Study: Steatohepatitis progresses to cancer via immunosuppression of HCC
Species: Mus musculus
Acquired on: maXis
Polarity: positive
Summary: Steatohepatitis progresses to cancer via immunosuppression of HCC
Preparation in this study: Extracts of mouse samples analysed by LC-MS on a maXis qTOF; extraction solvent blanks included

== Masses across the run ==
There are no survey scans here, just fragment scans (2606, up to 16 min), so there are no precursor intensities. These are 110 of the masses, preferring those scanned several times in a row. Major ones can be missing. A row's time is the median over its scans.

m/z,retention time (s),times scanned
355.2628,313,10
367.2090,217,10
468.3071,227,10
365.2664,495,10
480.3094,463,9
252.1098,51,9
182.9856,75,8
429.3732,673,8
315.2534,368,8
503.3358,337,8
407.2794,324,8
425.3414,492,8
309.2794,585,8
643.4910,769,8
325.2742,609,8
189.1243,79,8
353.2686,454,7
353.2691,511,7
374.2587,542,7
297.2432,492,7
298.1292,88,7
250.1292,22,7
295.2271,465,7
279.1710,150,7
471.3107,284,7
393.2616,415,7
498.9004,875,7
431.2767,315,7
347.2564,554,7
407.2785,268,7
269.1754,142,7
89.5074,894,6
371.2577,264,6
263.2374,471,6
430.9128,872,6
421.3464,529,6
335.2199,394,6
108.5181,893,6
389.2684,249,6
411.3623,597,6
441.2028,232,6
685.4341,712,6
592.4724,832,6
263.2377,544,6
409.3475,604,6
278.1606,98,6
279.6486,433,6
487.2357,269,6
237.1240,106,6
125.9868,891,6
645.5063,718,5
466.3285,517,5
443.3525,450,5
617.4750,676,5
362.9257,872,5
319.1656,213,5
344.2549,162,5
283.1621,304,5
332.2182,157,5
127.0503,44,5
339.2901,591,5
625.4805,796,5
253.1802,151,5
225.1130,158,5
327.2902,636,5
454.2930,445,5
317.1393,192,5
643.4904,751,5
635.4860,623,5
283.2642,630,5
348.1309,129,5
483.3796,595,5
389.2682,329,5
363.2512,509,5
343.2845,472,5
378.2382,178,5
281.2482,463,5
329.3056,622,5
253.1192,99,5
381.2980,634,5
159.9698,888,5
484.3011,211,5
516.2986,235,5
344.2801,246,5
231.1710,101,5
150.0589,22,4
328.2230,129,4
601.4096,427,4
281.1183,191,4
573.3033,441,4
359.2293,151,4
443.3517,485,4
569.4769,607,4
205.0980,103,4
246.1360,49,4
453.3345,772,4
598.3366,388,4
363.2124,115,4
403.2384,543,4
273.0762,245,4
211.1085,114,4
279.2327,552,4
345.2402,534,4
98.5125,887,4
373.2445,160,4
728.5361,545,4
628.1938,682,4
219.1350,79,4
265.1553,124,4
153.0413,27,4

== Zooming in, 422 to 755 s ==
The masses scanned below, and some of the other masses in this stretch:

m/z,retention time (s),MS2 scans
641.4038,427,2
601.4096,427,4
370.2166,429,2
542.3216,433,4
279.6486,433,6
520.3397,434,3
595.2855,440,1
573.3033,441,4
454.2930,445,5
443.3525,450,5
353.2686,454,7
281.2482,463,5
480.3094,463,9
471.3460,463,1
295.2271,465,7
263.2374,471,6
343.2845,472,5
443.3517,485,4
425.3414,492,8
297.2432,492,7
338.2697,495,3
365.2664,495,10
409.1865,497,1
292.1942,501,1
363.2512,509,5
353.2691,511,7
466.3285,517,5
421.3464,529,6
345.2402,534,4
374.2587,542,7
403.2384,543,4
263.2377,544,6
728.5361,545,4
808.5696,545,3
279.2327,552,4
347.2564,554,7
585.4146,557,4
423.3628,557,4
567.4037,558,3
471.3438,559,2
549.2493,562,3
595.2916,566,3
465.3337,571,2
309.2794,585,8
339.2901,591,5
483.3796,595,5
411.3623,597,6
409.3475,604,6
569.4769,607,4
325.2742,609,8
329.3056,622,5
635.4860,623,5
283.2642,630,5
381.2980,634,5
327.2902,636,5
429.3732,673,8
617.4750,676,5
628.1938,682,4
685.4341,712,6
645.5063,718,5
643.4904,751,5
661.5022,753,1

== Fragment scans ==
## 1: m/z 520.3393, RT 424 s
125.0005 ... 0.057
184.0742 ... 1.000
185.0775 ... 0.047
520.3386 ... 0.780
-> C26H51NO7P+; most likely C26H50NO7P as [M+H]+. No structure assigned. Likely class: Glycerophospholipids.
Peak formulas, by exact mass:
m/z 520.3386 C26H51NO7P+ precursor
m/z 184.0742 C5H15NO4P+
m/z 125.0005 C2H6O4P+

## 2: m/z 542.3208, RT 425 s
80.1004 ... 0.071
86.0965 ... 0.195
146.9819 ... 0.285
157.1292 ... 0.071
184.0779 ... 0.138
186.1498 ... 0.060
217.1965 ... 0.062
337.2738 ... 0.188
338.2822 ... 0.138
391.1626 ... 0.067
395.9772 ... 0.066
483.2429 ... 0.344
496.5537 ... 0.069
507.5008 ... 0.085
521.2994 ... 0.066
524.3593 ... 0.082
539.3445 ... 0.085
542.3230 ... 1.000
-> Elutes with scan 1, and together they fit one molecule, C26H50NO7P, as [M+H]+ there and [M+Na]+ here. That would make the ion C26H50NNaO7P+.

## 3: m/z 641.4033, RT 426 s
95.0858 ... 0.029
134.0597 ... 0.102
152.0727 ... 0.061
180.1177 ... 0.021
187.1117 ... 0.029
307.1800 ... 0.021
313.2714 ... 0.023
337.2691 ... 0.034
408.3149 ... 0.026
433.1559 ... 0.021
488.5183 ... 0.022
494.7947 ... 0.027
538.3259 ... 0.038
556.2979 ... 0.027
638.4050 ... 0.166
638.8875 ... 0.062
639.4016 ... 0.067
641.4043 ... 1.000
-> Small ions: 95.0858 C7H11+.

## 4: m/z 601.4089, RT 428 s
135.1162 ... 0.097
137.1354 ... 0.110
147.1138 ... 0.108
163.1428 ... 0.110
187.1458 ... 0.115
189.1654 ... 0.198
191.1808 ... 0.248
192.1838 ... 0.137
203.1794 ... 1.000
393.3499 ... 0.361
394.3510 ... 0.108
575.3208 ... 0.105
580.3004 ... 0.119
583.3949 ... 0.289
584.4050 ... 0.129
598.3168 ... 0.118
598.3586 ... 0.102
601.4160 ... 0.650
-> Best ion formula, uncertain: C36H57O7+.
Peak formulas, by exact mass:
m/z 601.4160 C36H57O7+ precursor
m/z 393.3499 C29H45+
m/z 203.1794 C15H23+
m/z 191.1808 C14H23+
m/z 189.1654 C14H21+
m/z 135.1162 C10H15+
Candidates for C36H56O7 [M+H]+, with the chance of each:
C=C(C)C1CCC2(C(=O)OCOC(C)=O)CCC3(C)C(CCC4C5(C)CCC(OC(=O)COC)C(C)(C)C5CCC43C)C12 (14%)
other (86%)

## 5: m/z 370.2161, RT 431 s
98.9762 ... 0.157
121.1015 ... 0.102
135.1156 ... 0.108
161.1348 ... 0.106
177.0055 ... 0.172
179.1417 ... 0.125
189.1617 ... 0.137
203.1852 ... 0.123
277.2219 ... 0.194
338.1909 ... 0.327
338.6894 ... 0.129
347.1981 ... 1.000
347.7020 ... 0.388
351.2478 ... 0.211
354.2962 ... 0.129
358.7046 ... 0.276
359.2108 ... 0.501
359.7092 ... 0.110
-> Precursor loses CH4O to 338.1909. Small ions: 121.1015 C9H13+.

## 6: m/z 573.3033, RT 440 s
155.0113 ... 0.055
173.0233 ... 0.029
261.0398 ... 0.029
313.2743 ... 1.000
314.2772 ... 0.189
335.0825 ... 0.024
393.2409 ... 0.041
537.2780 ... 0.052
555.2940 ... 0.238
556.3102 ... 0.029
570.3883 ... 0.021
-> Likely the lipid LPI 16:0 (C25H49O12P, [M+H]+).
Peak formulas, by exact mass:
m/z 555.2940 C25H48O11P+
m/z 393.2409 C19H38O6P+
m/z 313.2743 C19H37O3+
m/z 155.0113 C3H8O5P+

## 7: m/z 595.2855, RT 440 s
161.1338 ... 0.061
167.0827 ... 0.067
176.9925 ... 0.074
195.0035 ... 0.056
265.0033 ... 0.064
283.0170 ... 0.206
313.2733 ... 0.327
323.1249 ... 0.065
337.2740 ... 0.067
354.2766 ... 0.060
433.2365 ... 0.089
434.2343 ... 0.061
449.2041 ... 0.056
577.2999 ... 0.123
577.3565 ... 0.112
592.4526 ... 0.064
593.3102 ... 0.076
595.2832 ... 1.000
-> Elutes with scan 6, and the two masses fit one molecule, C25H49O12P, as [M+H]+ there and [M+Na]+ here. So this ion is probably C25H49NaO12P+.

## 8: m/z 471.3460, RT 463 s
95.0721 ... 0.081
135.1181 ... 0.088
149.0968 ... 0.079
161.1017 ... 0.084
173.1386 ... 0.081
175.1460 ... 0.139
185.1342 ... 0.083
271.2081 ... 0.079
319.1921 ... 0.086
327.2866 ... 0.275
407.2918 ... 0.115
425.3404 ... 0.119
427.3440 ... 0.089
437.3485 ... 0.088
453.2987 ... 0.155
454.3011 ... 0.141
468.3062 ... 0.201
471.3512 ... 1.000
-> Best ion formula, uncertain: C30H47O4+.

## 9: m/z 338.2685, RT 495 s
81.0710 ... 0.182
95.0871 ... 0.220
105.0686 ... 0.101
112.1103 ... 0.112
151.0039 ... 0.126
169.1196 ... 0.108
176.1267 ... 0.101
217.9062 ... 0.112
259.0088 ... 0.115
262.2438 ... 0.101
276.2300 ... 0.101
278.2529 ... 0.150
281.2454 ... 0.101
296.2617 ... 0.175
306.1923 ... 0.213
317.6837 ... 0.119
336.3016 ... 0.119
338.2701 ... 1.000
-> Best ion formula, uncertain: C20H36NO3+.

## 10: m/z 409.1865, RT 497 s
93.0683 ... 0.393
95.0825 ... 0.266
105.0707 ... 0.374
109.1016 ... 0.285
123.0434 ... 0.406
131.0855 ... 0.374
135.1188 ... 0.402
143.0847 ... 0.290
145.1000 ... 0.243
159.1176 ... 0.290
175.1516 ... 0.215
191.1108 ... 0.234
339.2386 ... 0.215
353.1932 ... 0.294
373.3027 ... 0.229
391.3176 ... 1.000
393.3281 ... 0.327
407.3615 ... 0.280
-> Best ion formula, uncertain: C21H29O8+.

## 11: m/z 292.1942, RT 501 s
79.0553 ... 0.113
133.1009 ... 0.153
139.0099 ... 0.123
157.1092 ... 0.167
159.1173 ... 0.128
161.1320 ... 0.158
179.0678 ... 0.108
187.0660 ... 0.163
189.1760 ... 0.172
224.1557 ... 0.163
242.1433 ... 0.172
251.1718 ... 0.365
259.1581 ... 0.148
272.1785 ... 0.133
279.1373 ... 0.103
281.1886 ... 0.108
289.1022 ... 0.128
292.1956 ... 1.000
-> Small ions: 79.0553 C6H7+.

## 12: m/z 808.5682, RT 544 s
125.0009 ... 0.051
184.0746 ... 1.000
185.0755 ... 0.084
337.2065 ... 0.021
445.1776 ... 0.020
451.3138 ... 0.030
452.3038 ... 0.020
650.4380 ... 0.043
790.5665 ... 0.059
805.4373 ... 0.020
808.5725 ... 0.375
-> C42H83NO11P+; most likely C42H82NO11P as [M+H]+. No structure assigned. Likely class: Glycerophospholipids.
Peak formulas, by exact mass:
m/z 808.5725 C42H83NO11P+ precursor
m/z 790.5665 C42H81NO10P+
m/z 650.4380 C33H65NO9P+
m/z 125.0009 C2H6O4P+
Candidates, with the chance of each:
CCCCCCCCCCCCCCCC(=O)OCC(COP(=O)([O-])OCC[N+](C)(C)C)OC(=O)CCCCCCCC1OOC(CCCCCCCC)O1 as [M+H]+ (38%)
CCCCCCCCCCCCCCCC(=O)OCC(COP(=O)(O)OCC[N+](C)(C)C)OC(=O)CCCCCCCC1OOOC1CCCCCCCC as [M]+ (8%)
other (54%)

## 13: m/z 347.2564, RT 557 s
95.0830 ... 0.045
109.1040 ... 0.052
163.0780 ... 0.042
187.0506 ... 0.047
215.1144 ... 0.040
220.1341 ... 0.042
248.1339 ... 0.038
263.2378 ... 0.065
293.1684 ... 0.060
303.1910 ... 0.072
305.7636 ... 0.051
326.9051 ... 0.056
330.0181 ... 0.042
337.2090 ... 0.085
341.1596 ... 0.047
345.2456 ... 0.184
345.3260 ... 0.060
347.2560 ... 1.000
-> Best ion formula, uncertain: C22H35O3+. This scan alone may not settle the call.

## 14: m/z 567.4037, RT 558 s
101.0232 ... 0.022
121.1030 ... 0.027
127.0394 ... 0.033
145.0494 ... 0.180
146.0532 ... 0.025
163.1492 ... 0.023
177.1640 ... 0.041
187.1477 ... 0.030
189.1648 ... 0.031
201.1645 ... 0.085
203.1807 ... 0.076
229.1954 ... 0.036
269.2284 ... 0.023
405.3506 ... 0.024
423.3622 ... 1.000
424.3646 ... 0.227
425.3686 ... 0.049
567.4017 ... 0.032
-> Best ion formula, uncertain: C36H55O5+.
Peak formulas, by exact mass:
m/z 567.4017 C36H55O5+ precursor
m/z 423.3622 C30H47O+
m/z 203.1807 C15H23+
m/z 201.1645 C15H21+
m/z 177.1640 C13H21+
m/z 145.0494 C6H9O4+
Candidates for C36H56O6 [M+H-H2O]+, with the chance of each:
CC1=C(O)C(=O)CC(OC2CC(C)(C)CC3C4=CCC5C6(C)CCC(O)C(C)(CO)C6CCC5(C)C4(C)CCC23C)O1 (14%)
other (86%)

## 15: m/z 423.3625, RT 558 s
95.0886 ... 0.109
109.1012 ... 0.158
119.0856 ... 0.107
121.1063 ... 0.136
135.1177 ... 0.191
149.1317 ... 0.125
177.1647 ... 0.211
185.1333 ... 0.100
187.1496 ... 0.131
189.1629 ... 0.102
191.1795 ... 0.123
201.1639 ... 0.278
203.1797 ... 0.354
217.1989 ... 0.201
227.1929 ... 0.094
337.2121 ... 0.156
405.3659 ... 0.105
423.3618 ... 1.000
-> Composition C30H47O+; not identified further.

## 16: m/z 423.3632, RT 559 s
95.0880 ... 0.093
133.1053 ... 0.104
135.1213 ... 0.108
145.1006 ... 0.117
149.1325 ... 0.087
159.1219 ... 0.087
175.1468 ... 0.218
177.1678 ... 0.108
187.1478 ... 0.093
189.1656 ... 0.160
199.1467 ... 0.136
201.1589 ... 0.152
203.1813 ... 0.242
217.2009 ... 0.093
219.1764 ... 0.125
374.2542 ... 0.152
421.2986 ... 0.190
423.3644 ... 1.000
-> Best ion formula, uncertain: C30H47O+.

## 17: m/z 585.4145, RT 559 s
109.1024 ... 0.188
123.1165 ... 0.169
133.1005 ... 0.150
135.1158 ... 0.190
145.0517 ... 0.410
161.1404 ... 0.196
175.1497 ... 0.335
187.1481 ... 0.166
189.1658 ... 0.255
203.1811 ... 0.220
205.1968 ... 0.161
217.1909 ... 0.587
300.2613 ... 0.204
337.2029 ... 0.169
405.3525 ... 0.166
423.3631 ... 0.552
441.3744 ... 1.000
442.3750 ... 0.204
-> Best ion formula, uncertain: C36H57O6+.
Peak formulas, by exact mass:
m/z 441.3744 C30H49O2+
m/z 423.3631 C30H47O+
m/z 405.3525 C30H45+
m/z 337.2029 C19H29O5+
m/z 205.1968 C15H25+
m/z 203.1811 C15H23+
m/z 189.1658 C14H21+
m/z 187.1481 C14H19+
m/z 175.1497 C13H19+
m/z 135.1158 C10H15+
m/z 133.1005 C10H13+
m/z 123.1165 C9H15+
m/z 109.1024 C8H13+

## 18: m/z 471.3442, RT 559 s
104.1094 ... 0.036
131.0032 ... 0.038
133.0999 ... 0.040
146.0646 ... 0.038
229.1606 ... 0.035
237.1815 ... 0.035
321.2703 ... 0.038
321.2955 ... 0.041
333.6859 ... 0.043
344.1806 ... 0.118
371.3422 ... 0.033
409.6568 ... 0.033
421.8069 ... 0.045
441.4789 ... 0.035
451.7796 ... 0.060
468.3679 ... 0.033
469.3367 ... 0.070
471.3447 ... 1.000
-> Best ion formula, uncertain: C30H47O4+. This spectrum alone may not be enough to confirm it.

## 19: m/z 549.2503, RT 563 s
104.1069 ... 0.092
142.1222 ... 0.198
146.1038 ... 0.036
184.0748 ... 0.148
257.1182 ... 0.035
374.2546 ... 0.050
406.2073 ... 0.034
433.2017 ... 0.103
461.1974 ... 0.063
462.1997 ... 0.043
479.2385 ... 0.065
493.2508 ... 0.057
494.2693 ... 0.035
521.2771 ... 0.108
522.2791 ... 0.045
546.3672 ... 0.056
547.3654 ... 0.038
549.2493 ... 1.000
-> Small ions: 104.1069 C5H14NO+.

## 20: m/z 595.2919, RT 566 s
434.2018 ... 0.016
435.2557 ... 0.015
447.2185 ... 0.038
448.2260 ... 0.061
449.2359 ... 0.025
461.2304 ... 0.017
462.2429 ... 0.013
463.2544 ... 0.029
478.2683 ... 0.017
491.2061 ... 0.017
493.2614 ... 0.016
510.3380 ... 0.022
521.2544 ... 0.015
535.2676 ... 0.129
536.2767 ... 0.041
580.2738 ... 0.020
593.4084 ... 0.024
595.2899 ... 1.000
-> Best ion formula, uncertain: C35H39N4O5+. This scan alone may not settle the call.
Peak formulas, by exact mass:
m/z 595.2899 C35H39N4O5+ precursor
m/z 535.2676 C33H35N4O3+
m/z 521.2544 C32H33N4O3+
m/z 493.2614 C31H33N4O2+
m/z 491.2061 C30H27N4O3+
m/z 463.2544 C30H31N4O+
m/z 449.2359 C29H29N4O+

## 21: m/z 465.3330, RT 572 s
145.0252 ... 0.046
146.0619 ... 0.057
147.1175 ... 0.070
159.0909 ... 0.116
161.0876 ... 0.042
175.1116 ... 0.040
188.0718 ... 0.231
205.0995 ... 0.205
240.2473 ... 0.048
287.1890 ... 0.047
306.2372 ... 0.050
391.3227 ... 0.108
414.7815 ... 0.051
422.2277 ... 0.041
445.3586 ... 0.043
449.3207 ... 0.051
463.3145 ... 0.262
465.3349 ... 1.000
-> Best ion formula, uncertain: C29H46NaO3+. This ion alone may not settle the call.

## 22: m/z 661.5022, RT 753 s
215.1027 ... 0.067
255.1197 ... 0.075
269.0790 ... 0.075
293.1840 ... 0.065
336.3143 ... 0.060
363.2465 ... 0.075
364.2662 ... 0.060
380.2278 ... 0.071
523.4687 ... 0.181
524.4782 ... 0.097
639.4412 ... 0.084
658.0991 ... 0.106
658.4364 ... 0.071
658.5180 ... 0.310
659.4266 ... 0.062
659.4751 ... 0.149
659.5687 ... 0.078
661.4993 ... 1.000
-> Best ion formula, uncertain: C38H70NaO7+. This ion alone may not settle the call.

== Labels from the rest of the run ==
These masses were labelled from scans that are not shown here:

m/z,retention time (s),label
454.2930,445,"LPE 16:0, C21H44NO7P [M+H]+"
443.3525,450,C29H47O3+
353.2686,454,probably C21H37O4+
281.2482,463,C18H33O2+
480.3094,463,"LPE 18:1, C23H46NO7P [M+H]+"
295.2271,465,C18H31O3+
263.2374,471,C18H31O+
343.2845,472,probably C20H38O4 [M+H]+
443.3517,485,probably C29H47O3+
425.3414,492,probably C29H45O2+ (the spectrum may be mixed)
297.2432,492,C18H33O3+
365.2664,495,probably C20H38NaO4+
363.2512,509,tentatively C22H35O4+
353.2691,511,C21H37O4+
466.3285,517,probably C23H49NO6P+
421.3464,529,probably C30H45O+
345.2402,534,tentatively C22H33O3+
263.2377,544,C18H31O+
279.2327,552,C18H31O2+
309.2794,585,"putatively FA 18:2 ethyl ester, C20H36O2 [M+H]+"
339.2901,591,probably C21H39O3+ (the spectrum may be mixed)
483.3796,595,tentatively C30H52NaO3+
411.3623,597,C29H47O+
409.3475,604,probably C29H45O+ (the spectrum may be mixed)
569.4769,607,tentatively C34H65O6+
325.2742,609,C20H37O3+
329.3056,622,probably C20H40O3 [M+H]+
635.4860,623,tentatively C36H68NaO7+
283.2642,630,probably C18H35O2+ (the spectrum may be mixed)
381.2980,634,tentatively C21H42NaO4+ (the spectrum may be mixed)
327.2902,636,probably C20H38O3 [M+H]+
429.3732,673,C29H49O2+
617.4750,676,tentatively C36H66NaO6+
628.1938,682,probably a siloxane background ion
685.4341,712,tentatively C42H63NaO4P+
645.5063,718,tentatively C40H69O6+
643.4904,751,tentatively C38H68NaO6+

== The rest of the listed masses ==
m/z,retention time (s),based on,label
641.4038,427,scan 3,unassigned
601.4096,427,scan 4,tentatively C36H57O7+
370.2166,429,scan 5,unassigned
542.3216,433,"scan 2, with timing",probably [M+Na]+ of the molecule that gives 520.3397 (C26H50NO7P)
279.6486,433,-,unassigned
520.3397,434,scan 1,probably C26H50NO7P [M+H]+
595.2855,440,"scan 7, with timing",probably [M+Na]+ of the molecule that gives 573.3033 (likely LPI 16:0)
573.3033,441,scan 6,"likely LPI 16:0, C25H49O12P [M+H]+"
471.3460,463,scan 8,tentatively C30H47O4+
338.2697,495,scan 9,tentatively C20H36NO3+
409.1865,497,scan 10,tentatively C21H29O8+
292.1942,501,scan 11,unassigned
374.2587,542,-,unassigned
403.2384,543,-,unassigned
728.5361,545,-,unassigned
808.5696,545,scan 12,probably C42H82NO11P [M+H]+
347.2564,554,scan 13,tentatively C22H35O3+
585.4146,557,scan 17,tentatively C36H57O6+
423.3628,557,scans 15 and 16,probably C30H47O+
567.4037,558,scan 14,tentatively C36H55O5+
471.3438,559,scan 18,tentatively C30H47O4+
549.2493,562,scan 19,unassigned
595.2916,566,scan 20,tentatively C35H39N4O5+
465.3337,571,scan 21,tentatively C29H46NaO3+
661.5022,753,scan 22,tentatively C38H70NaO7+

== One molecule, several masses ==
- At 434 s, 2 masses probably come from one molecule, C26H50NO7P: 520.3397 [M+H]+ and 542.3216 [M+Na]+.
- At 441 s, 2 masses probably come from one molecule, likely LPI 16:0 (C25H49O12P): 573.3033 [M+H]+ and 595.2855 [M+Na]+.